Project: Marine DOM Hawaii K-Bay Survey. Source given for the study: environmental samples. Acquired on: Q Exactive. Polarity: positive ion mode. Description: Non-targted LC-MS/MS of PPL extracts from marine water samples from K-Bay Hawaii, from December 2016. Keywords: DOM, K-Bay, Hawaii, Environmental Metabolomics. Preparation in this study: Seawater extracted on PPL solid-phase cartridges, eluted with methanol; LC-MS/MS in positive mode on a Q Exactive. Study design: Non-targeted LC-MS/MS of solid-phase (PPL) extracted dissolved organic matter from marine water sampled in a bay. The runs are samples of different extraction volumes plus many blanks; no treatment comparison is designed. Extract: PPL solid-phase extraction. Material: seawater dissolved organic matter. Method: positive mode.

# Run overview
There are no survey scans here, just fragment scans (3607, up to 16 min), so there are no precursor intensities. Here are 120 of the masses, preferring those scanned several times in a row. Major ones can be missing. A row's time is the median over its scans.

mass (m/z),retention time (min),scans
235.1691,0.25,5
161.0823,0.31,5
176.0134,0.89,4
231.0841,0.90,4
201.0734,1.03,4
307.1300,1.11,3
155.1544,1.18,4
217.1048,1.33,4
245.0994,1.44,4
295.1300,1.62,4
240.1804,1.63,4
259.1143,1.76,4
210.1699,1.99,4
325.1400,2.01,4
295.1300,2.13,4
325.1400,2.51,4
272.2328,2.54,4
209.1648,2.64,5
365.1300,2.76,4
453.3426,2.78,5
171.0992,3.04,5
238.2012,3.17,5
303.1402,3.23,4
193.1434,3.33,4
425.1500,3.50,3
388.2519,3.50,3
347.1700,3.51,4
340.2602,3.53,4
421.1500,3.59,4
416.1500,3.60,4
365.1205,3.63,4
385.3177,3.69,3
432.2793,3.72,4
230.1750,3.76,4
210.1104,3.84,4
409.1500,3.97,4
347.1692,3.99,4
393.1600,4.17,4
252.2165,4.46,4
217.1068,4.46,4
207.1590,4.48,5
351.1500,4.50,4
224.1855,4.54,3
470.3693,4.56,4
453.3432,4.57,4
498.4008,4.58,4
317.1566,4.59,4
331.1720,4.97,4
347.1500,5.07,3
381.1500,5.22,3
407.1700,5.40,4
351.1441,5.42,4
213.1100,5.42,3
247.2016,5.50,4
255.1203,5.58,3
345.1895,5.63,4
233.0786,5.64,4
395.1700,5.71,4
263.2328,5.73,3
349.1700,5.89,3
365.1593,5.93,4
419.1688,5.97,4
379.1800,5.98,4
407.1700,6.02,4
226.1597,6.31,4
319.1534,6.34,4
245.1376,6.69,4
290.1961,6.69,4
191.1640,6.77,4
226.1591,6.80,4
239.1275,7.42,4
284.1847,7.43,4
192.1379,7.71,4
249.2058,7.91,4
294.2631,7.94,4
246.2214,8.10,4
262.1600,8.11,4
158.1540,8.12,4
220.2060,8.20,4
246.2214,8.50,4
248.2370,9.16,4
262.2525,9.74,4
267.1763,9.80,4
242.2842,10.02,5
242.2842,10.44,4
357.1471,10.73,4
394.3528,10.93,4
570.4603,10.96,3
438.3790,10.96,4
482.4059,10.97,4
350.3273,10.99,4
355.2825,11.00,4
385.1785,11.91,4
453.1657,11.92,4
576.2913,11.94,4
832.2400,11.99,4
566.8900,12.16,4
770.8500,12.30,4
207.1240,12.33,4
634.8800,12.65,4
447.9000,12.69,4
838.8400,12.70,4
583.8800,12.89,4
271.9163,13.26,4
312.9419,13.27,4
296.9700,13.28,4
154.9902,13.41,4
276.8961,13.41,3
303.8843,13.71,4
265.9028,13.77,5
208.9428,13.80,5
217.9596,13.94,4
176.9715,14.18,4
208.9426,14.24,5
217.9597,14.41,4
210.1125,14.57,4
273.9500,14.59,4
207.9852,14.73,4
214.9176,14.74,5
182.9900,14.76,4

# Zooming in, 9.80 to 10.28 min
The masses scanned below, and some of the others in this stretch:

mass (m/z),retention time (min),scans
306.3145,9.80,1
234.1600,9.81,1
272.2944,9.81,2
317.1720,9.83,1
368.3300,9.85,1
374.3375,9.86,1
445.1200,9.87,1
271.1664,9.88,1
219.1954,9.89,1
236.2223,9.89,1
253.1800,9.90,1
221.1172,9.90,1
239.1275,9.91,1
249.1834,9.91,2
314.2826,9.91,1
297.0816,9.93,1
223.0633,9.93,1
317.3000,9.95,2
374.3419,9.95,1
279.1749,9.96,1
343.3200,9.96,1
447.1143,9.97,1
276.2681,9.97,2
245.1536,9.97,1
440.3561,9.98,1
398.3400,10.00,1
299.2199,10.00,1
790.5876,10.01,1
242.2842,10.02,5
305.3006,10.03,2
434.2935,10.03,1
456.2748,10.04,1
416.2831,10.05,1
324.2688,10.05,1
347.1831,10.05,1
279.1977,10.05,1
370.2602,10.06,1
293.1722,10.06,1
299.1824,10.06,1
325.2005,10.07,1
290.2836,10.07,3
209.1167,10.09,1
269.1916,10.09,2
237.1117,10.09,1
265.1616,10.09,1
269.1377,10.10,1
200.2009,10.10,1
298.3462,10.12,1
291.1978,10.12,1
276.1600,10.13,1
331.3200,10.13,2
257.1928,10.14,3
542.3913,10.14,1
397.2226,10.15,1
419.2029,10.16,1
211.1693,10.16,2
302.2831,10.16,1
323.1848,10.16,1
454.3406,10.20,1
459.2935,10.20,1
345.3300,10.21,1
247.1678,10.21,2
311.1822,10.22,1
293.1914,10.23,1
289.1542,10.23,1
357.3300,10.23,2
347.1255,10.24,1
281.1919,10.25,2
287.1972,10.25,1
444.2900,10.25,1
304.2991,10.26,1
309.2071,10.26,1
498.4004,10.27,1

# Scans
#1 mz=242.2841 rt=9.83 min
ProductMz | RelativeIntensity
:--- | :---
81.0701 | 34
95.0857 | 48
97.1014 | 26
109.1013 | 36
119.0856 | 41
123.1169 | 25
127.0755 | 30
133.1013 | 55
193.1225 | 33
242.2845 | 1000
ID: Ion formula C16H36N+; adduct and structure open.

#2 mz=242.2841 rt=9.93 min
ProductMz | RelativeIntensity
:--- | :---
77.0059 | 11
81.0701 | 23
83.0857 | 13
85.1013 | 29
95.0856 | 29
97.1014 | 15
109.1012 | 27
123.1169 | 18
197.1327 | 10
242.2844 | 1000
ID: Ion formula C16H36N+; adduct and structure open.

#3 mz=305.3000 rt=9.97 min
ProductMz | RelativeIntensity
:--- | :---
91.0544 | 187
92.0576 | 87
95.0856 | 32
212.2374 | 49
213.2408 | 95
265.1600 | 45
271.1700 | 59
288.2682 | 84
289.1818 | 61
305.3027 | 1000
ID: Fragments with one fitting formula: 95.0856 C7H11+, 91.0544 C7H7+.

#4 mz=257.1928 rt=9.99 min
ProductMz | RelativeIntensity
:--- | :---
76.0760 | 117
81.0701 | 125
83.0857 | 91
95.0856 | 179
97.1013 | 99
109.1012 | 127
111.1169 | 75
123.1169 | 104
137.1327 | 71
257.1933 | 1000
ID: Likely formula C15H28OS ([M+H]+, ion C15H29OS+). Estimated probability 0.86.
Peak assignments:
- 257.1933 C15H29OS+ precursor
- 137.1327 C10H17+
- 123.1169 C9H15+
- 111.1169 C8H15+
- 109.1012 C8H13+
- 97.1013 C7H13+
- 95.0856 C7H11+
- 83.0857 C6H11+
- 81.0701 C6H9+

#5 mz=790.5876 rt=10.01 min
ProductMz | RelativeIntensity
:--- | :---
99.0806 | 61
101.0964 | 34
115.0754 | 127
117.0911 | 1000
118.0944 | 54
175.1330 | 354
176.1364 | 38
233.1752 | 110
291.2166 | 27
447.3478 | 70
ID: Likely CC(O)COC(C)COC(C)COC(C)COC(C)COC(C)COC(C)COC(C)COC(C)COC(C)COC(C)COC(C)COC(C)CO (C39H80O14, [M+NH4]+). Estimated probability 0.76. Class: Organooxygen compounds.
Possible structures for C39H80O14 [M+NH4]+ (probability):
- CC(O)COC(C)COC(C)COC(C)COC(C)COC(C)COC(C)COC(C)COC(C)COC(C)COC(C)COC(C)COC(C)CO (0.76)
- none of these (0.24)
Peak assignments:
- 233.1752 C12H25O4+
- 175.1330 C9H19O3+
- 117.0911 C6H13O2+
- 115.0754 C6H11O2+
- 99.0806 C6H11O+

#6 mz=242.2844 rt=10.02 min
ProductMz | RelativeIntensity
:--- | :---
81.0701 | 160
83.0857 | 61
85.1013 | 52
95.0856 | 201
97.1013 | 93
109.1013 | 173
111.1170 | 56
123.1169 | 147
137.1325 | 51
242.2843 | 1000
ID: Ion formula probably C16H36N+.

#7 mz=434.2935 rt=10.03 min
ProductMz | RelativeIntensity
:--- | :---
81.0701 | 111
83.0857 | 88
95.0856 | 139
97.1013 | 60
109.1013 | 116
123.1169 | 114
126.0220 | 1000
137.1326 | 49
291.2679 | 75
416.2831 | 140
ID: A weak lead: FA 20:1;O amide of taurine, C22H43NO5S, [M+H]+. Estimated probability 0.66.
Peak assignments:
- 416.2831 C22H42NO4S+
- 291.2679 C20H35O+
- 137.1326 C10H17+
- 126.0220 C2H8NO3S+
- 123.1169 C9H15+
- 109.1013 C8H13+
- 97.1013 C7H13+
- 95.0856 C7H11+
- 83.0857 C6H11+
- 81.0701 C6H9+

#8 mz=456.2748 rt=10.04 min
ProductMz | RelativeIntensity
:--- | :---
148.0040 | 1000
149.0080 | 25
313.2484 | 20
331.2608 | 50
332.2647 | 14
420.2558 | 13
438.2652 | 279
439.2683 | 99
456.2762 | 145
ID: Comes out with scan 7, and together they fit one molecule, C22H43NO5S, as [M+H]+ there and [M+Na]+ here. A weak lead: FA 20:1;O amide of taurine, C22H43NO5S, [M+Na]+. Another ion of the same compound would help confirm this. Estimated probability 0.63.
Peak assignments:
- 456.2762 C22H43NNaO5S+ precursor
- 438.2652 C22H41NNaO4S+
- 331.2608 C20H36NaO2+

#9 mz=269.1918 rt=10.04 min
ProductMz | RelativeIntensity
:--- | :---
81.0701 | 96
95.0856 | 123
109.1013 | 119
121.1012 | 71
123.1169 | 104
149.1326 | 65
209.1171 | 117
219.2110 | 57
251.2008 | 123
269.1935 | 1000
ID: Fragments with one fitting formula: 149.1326 C11H17+, 123.1169 C9H15+, 121.1012 C9H13+, 109.1013 C8H13+, 95.0856 C7H11+, 81.0701 C6H9+.

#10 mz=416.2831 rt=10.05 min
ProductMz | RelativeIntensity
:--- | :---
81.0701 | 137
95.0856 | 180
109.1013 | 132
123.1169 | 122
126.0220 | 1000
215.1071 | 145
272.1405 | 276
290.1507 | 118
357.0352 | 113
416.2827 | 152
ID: Comes out with scan 7, and together they fit one molecule, C22H43NO5S, as [M+H]+ there and [M+H-H2O]+ here. Going by this scan only: A weak lead: FA 20:2 amide of taurine, C22H41NO4S, [M+H]+. Estimated probability 0.54.
Peak assignments:
- 416.2827 C22H42NO4S+ precursor
- 215.1071 C14H15O2+
- 126.0220 C2H8NO3S+
- 123.1169 C9H15+
- 109.1013 C8H13+
- 95.0856 C7H11+
- 81.0701 C6H9+

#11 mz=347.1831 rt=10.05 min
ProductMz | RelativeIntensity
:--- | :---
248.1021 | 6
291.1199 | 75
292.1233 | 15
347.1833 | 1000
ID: Ion formula probably C18H28NaO5+. Estimated probability 0.64.
Peak assignments:
- 347.1833 C18H28NaO5+ precursor
- 291.1199 C14H20NaO5+

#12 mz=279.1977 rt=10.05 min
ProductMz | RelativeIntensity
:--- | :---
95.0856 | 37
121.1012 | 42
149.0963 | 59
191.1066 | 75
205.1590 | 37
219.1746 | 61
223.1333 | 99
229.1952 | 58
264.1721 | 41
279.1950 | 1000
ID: Likely formula C17H26O3 ([M+H]+, ion C17H27O3+). Estimated probability 0.74.
Peak assignments:
- 279.1950 C17H27O3+ precursor
- 264.1721 C16H24O3+•
- 223.1333 C13H19O3+
- 219.1746 C15H23O+
- 205.1590 C14H21O+
- 191.1066 C12H15O2+
- 149.0963 C10H13O+
- 121.1012 C9H13+
- 95.0856 C7H11+

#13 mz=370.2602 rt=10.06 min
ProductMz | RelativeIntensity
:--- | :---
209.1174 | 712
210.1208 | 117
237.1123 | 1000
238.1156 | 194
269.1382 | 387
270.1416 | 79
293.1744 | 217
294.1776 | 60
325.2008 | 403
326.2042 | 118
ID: Ion formula probably C20H36NO5+. Estimated probability 0.60.
Peak assignments:
- 325.2008 C18H29O5+
- 293.1744 C17H25O4+
- 269.1382 C14H21O5+
- 209.1174 C12H17O3+

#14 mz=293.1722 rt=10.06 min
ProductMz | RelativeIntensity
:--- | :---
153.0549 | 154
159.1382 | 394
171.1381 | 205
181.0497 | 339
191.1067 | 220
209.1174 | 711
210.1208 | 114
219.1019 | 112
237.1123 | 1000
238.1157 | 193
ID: Likely formula C17H24O4 ([M+H]+, ion C17H25O4+). Estimated probability 0.80.
Peak assignments:
- 237.1123 C13H17O4+
- 219.1019 C13H15O3+
- 209.1174 C12H17O3+
- 191.1067 C12H15O2+
- 181.0497 C9H9O4+
- 171.1381 C10H19O2+
- 159.1382 C9H19O2+
- 153.0549 C8H9O3+

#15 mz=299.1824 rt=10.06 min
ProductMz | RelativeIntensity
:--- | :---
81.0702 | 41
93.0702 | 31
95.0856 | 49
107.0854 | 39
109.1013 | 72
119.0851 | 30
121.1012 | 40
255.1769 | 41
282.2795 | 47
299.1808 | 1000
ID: Ion formula probably C14H28NaO5+. Another ion of the same compound would help confirm this. Estimated probability 0.70.
Peak assignments:
- 299.1808 C14H28NaO5+ precursor
- 121.1012 C9H13+
- 119.0851 C9H11+
- 109.1013 C8H13+
- 107.0854 C8H11+
- 95.0856 C7H11+
- 93.0702 C7H9+
- 81.0702 C6H9+

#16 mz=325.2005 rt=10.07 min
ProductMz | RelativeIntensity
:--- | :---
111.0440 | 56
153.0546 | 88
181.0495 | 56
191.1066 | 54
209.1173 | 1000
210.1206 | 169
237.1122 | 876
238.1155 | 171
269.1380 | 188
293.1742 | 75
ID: Likely formula C18H28O5 ([M+H]+, ion C18H29O5+). Estimated probability 0.83.
Peak assignments:
- 293.1742 C17H25O4+
- 269.1380 C14H21O5+
- 237.1122 C13H17O4+
- 209.1173 C12H17O3+
- 191.1066 C12H15O2+
- 181.0495 C9H9O4+
- 153.0546 C8H9O3+
- 111.0440 C6H7O2+

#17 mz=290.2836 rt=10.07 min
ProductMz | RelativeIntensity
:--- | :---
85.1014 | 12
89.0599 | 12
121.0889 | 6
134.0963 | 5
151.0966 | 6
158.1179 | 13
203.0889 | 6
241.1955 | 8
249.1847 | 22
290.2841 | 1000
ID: Ion formula probably C20H36N+.

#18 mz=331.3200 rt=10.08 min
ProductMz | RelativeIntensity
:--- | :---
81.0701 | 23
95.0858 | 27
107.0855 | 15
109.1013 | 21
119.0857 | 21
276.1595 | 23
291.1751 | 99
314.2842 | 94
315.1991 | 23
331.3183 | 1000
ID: Fragments with one fitting formula: 119.0857 C9H11+, 109.1013 C8H13+, 107.0855 C8H11+, 95.0858 C7H11+, 81.0701 C6H9+.

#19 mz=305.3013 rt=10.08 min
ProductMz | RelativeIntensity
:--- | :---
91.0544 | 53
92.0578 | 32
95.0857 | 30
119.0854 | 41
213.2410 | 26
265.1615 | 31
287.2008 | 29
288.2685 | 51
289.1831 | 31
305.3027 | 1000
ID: Fragments with one fitting formula: 95.0857 C7H11+, 91.0544 C7H7+.

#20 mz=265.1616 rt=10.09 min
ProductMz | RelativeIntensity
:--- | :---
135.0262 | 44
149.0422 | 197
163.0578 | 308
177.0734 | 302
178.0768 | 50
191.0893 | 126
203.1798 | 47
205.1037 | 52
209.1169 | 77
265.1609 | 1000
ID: Ion formula probably C16H25OS+. This scan alone may not settle the call. Estimated probability 0.80.
Peak assignments:
- 265.1609 C16H25OS+ precursor
- 205.1037 C13H17S+
- 203.1798 C15H23+
- 191.0893 C12H15S+
- 177.0734 C11H13S+
- 163.0578 C10H11S+
- 149.0422 C9H9S+
- 135.0262 C8H7S+

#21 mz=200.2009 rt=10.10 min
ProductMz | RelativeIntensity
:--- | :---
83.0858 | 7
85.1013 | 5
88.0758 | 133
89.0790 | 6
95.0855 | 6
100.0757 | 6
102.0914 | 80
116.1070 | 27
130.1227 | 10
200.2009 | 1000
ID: Likely Dodecanamide, CCCCCCCCCCCC(N)=O or a close isomer (C12H25NO, [M+H]+). Estimated probability 0.82. Class: Fatty Acyls.
Peak assignments:
- 200.2009 C12H26NO+ precursor
- 130.1227 C7H16NO+
- 116.1070 C6H14NO+
- 102.0914 C5H12NO+
- 100.0757 C5H10NO+
- 95.0855 C7H11+
- 88.0758 C4H10NO+
- 85.1013 C6H13+
- 83.0858 C6H11+

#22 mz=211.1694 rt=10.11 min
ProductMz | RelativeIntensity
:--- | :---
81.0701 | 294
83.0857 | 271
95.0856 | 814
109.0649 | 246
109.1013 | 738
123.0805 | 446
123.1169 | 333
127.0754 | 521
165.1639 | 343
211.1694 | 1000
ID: Likely formula C13H22O2 ([M+H]+, ion C13H23O2+). Estimated probability 0.99.
Peak assignments:
- 211.1694 C13H23O2+ precursor
- 165.1639 C12H21+
- 127.0754 C7H11O2+
- 123.1169 C9H15+
- 123.0805 C8H11O+
- 109.1013 C8H13+
- 109.0649 C7H9O+
- 95.0856 C7H11+
- 83.0857 C6H11+
- 81.0701 C6H9+

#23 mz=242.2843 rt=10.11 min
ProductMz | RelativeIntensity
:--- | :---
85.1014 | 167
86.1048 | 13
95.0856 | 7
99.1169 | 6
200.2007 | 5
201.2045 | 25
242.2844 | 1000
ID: Ion formula C16H36N+; adduct and structure open. Estimated probability 1.00. Class: Organonitrogen compounds.
Peak assignments:
- 242.2844 C16H36N+ precursor
- 85.1014 C6H13+

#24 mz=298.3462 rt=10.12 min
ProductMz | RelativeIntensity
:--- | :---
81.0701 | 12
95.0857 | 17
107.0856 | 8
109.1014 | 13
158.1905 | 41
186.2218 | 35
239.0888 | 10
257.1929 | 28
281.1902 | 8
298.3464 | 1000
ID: Ion formula probably C20H44N+.

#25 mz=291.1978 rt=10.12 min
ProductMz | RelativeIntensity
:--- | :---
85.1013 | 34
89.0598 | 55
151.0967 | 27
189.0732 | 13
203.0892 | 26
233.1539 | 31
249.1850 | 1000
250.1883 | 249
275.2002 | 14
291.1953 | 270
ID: Ion formula probably C18H27O3+. Estimated probability 0.79.
Peak assignments:
- 291.1953 C18H27O3+ precursor
- 249.1850 C16H25O2+

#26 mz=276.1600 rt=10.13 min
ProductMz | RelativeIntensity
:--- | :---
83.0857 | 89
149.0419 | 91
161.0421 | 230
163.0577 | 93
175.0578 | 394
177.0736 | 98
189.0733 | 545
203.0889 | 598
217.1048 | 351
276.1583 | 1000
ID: Fragments with one fitting formula: 83.0857 C6H11+.

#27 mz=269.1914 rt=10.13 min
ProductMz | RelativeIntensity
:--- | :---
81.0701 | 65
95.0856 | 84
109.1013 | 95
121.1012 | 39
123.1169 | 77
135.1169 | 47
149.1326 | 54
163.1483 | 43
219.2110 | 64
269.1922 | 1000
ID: Ion formula probably C16H29OS+. Estimated probability 0.53.
Peak assignments:
- 269.1922 C16H29OS+ precursor
- 219.2110 C16H27+
- 163.1483 C12H19+
- 149.1326 C11H17+
- 135.1169 C10H15+
- 123.1169 C9H15+
- 121.1012 C9H13+
- 109.1013 C8H13+
- 95.0856 C7H11+
- 81.0701 C6H9+

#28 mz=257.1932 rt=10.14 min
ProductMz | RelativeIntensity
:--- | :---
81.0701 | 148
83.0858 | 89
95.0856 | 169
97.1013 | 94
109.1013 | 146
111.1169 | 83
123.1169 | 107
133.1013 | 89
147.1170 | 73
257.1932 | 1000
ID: Likely formula C15H28OS ([M+H]+, ion C15H29OS+). Estimated probability 0.86.
Peak assignments:
- 257.1932 C15H29OS+ precursor
- 133.1013 C10H13+
- 123.1169 C9H15+
- 111.1169 C8H15+
- 109.1013 C8H13+
- 97.1013 C7H13+
- 95.0856 C7H11+
- 83.0858 C6H11+
- 81.0701 C6H9+

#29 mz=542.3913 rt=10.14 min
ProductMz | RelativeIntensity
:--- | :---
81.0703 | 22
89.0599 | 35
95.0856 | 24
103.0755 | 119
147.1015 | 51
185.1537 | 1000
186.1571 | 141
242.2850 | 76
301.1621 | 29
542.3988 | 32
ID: Likely CCCCCCCCC(=O)OCCOCCOCCOCCOCCOCCOCCOCCOC (C26H52O10, [M+NH4]+). Estimated probability 0.73. Class: Fatty Acyls.
Possible structures for C26H52O10 [M+NH4]+ (probability):
- CCCCCCCCC(=O)OCCOCCOCCOCCOCCOCCOCCOCCOC (0.73)
- none of these (0.27)
Peak assignments:
- 242.2850 C16H36N+
- 185.1537 C11H21O2+ from *CCOC(=O)CCCCCCCC
- 147.1015 C7H15O3+ from *CCOCCOCCOC
- 103.0755 C5H11O2+ from *CCOCCOC

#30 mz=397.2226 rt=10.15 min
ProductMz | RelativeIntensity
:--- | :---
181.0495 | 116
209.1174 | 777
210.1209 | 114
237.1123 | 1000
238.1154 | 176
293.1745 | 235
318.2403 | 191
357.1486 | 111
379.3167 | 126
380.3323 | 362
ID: Likely formula C21H32O7 ([M+H]+, ion C21H33O7+). Estimated probability 0.79.
Peak assignments:
- 293.1745 C17H25O4+
- 237.1123 C13H17O4+
- 209.1174 C12H17O3+
- 181.0495 C9H9O4+

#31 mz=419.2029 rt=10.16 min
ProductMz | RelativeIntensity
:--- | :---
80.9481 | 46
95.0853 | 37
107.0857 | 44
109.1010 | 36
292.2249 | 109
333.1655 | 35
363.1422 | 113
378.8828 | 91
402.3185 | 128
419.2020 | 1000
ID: Elutes with scan 30, and the two masses fit one molecule, C21H32O7, as [M+H]+ there and [M+Na]+ here. So this ion is probably C21H32NaO7+.

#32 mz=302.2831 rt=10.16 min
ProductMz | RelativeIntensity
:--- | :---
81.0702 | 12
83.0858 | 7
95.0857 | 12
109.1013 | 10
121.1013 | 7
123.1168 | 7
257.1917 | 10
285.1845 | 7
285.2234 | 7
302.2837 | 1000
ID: Ion formula probably C21H36N+. Estimated probability 0.51.
Peak assignments:
- 302.2837 C21H36N+ precursor
- 123.1168 C9H15+
- 121.1013 C9H13+
- 109.1013 C8H13+
- 95.0857 C7H11+
- 83.0858 C6H11+
- 81.0702 C6H9+

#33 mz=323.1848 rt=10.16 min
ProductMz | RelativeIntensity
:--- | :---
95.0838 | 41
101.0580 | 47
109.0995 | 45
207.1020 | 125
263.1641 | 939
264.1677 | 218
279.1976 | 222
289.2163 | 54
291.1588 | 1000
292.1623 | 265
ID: Likely formula C18H26O5 ([M+H]+, ion C18H27O5+). This scan alone may not settle the call. Estimated probability 0.88.
Peak assignments:
- 291.1588 C17H23O4+
- 263.1641 C16H23O3+
- 207.1020 C12H15O3+

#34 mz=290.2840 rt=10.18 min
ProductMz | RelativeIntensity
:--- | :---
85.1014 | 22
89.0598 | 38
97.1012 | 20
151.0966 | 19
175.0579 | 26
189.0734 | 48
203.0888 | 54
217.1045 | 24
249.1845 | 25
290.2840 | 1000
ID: Fragments with one fitting formula: 97.1012 C7H13+, 89.0598 C4H9O2+, 85.1014 C6H13+.

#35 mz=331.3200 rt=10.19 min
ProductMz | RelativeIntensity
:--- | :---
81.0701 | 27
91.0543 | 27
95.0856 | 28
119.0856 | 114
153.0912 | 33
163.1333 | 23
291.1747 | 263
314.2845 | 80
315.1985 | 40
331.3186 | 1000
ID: Fragments with one fitting formula: 163.1333 C8H19O3+, 119.0856 C9H11+, 95.0856 C7H11+, 91.0543 C7H7+, 81.0701 C6H9+.

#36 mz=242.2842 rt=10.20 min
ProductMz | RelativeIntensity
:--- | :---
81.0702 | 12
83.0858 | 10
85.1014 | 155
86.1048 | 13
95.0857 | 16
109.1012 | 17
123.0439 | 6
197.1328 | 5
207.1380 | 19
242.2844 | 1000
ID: Ion formula C16H36N+; adduct and structure open. Estimated probability 1.00. Class: Organonitrogen compounds.
Peak assignments:
- 242.2844 C16H36N+ precursor
- 85.1014 C6H13+
- 83.0858 C6H11+

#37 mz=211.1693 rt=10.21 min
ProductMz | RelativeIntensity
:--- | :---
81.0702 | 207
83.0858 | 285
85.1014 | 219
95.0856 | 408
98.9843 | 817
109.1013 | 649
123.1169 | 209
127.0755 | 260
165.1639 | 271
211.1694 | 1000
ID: Likely formula C13H22O2 ([M+H]+, ion C13H23O2+). Estimated probability 0.96.
Peak assignments:
- 211.1694 C13H23O2+ precursor
- 165.1639 C12H21+
- 127.0755 C7H11O2+
- 123.1169 C9H15+
- 109.1013 C8H13+
- 95.0856 C7H11+
- 85.1014 C6H13+
- 83.0858 C6H11+
- 81.0702 C6H9+

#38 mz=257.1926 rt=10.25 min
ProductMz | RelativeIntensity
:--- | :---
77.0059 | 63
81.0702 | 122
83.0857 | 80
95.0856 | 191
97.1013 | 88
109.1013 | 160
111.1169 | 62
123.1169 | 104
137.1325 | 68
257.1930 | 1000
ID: Likely formula C15H28OS ([M+H]+, ion C15H29OS+). Estimated probability 0.89.
Peak assignments:
- 257.1930 C15H29OS+ precursor
- 137.1325 C10H17+
- 123.1169 C9H15+
- 111.1169 C8H15+
- 109.1013 C8H13+
- 97.1013 C7H13+
- 95.0856 C7H11+
- 83.0857 C6H11+
- 81.0702 C6H9+
- 77.0059 C2H5OS+

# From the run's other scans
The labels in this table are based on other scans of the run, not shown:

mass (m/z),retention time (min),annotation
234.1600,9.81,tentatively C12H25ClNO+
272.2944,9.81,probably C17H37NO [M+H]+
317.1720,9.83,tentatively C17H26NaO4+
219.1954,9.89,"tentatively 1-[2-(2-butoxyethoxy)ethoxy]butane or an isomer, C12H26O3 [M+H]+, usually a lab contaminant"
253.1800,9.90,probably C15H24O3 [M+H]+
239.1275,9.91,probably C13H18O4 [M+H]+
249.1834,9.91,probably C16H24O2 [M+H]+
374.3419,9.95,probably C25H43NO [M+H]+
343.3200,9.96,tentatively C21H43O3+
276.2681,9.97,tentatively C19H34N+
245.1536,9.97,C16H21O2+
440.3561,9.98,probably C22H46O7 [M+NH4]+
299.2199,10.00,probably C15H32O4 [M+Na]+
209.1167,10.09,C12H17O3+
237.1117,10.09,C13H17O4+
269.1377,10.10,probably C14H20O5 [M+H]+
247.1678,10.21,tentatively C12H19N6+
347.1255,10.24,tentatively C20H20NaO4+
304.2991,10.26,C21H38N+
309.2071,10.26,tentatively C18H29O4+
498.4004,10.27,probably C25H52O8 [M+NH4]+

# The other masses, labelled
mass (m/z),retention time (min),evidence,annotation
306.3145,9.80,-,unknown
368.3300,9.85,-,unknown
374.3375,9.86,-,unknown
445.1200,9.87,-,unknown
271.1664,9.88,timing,probably [M+Na]+ of the molecule that gives 249.1834 (C16H24O2)
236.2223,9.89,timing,"probably [M+NH4]+ of the molecule that gives 219.1954 (tentatively 1-[2-(2-butoxyethoxy)ethoxy]butane or an isomer), usually a lab contaminant"
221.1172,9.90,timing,probably [M+H-H2O]+ of the molecule that gives 239.1275 (C13H18O4)
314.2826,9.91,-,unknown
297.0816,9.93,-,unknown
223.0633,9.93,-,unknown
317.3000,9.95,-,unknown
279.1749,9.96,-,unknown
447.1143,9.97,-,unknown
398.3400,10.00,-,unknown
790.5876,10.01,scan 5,"likely CC(O)COC(C)COC(C)COC(C)COC(C)COC(C)COC(C)COC(C)COC(C)COC(C)COC(C)COC(C)COC(C)CO, C39H80O14 [M+NH4]+, usually a lab contaminant"
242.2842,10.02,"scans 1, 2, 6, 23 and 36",probably C16H36N+
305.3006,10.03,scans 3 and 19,unknown
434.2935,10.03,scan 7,"tentatively FA 20:1;O amide of taurine, C22H43NO5S [M+H]+"
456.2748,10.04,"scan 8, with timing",probably [M+Na]+ of the molecule that gives 434.2935 (tentatively FA 20:1;O amide of taurine)
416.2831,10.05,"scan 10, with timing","tentatively FA 20:2 amide of taurine, C22H41NO4S [M+H]+, though it may just be [M+H-H2O]+ of the molecule that gives 434.2935 (tentatively FA 20:1;O amide of taurine)"
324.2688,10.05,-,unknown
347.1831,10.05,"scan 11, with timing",probably [M+Na]+ of the molecule that gives 325.2005 (C18H28O5)
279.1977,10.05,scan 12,probably C17H26O3 [M+H]+
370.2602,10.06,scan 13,tentatively C20H36NO5+
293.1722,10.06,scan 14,probably C17H24O4 [M+H]+
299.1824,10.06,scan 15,tentatively C14H28NaO5+
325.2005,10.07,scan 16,probably C18H28O5 [M+H]+
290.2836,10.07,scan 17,tentatively C20H36N+
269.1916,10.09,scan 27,tentatively C16H29OS+
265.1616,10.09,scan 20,tentatively C16H25OS+
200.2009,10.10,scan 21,"likely Dodecanamide or an isomer, C12H25NO [M+H]+, usually a lab contaminant"
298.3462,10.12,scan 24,tentatively C20H44N+
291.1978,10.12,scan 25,tentatively C18H27O3+
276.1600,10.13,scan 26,unknown
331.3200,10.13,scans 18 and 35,unknown
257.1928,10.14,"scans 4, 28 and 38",probably C15H28OS [M+H]+
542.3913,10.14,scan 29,"likely CCCCCCCCC(=O)OCCOCCOCCOCCOCCOCCOCCOCCOC, C26H52O10 [M+NH4]+, usually a lab contaminant"
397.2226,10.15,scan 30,probably C21H32O7 [M+H]+
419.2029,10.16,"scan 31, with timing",probably [M+Na]+ of the molecule that gives 397.2226 (C21H32O7)
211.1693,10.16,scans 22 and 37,probably C13H22O2 [M+H]+
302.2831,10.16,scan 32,tentatively C21H36N+
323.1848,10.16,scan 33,probably C18H26O5 [M+H]+
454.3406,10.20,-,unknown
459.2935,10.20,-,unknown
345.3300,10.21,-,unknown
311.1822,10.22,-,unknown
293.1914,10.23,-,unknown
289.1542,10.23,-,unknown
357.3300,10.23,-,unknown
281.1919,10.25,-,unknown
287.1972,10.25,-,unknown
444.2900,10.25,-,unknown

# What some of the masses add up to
- At 9.89 min, 2 masses probably come from one molecule, tentatively 1-[2-(2-butoxyethoxy)ethoxy]butane or an isomer (C12H26O3), usually a lab contaminant: 219.1954 [M+H]+ and 236.2223 [M+NH4]+.
- At 9.91 min, 2 masses probably come from one molecule, C13H18O4: 239.1275 [M+H]+ and 221.1172 [M+H-H2O]+.
- At 9.91 min, 2 masses probably come from one molecule, C16H24O2: 249.1834 [M+H]+ and 271.1664 [M+Na]+.
- At 10.03 min, 2 masses probably come from one molecule, tentatively FA 20:1;O amide of taurine (C22H43NO5S): 434.2935 [M+H]+ and 456.2748 [M+Na]+.
- At 10.07 min, 2 masses probably come from one molecule, C18H28O5: 325.2005 [M+H]+ and 347.1831 [M+Na]+.
- At 10.15 min, 2 masses probably come from one molecule, C21H32O7: 397.2226 [M+H]+ and 419.2029 [M+Na]+.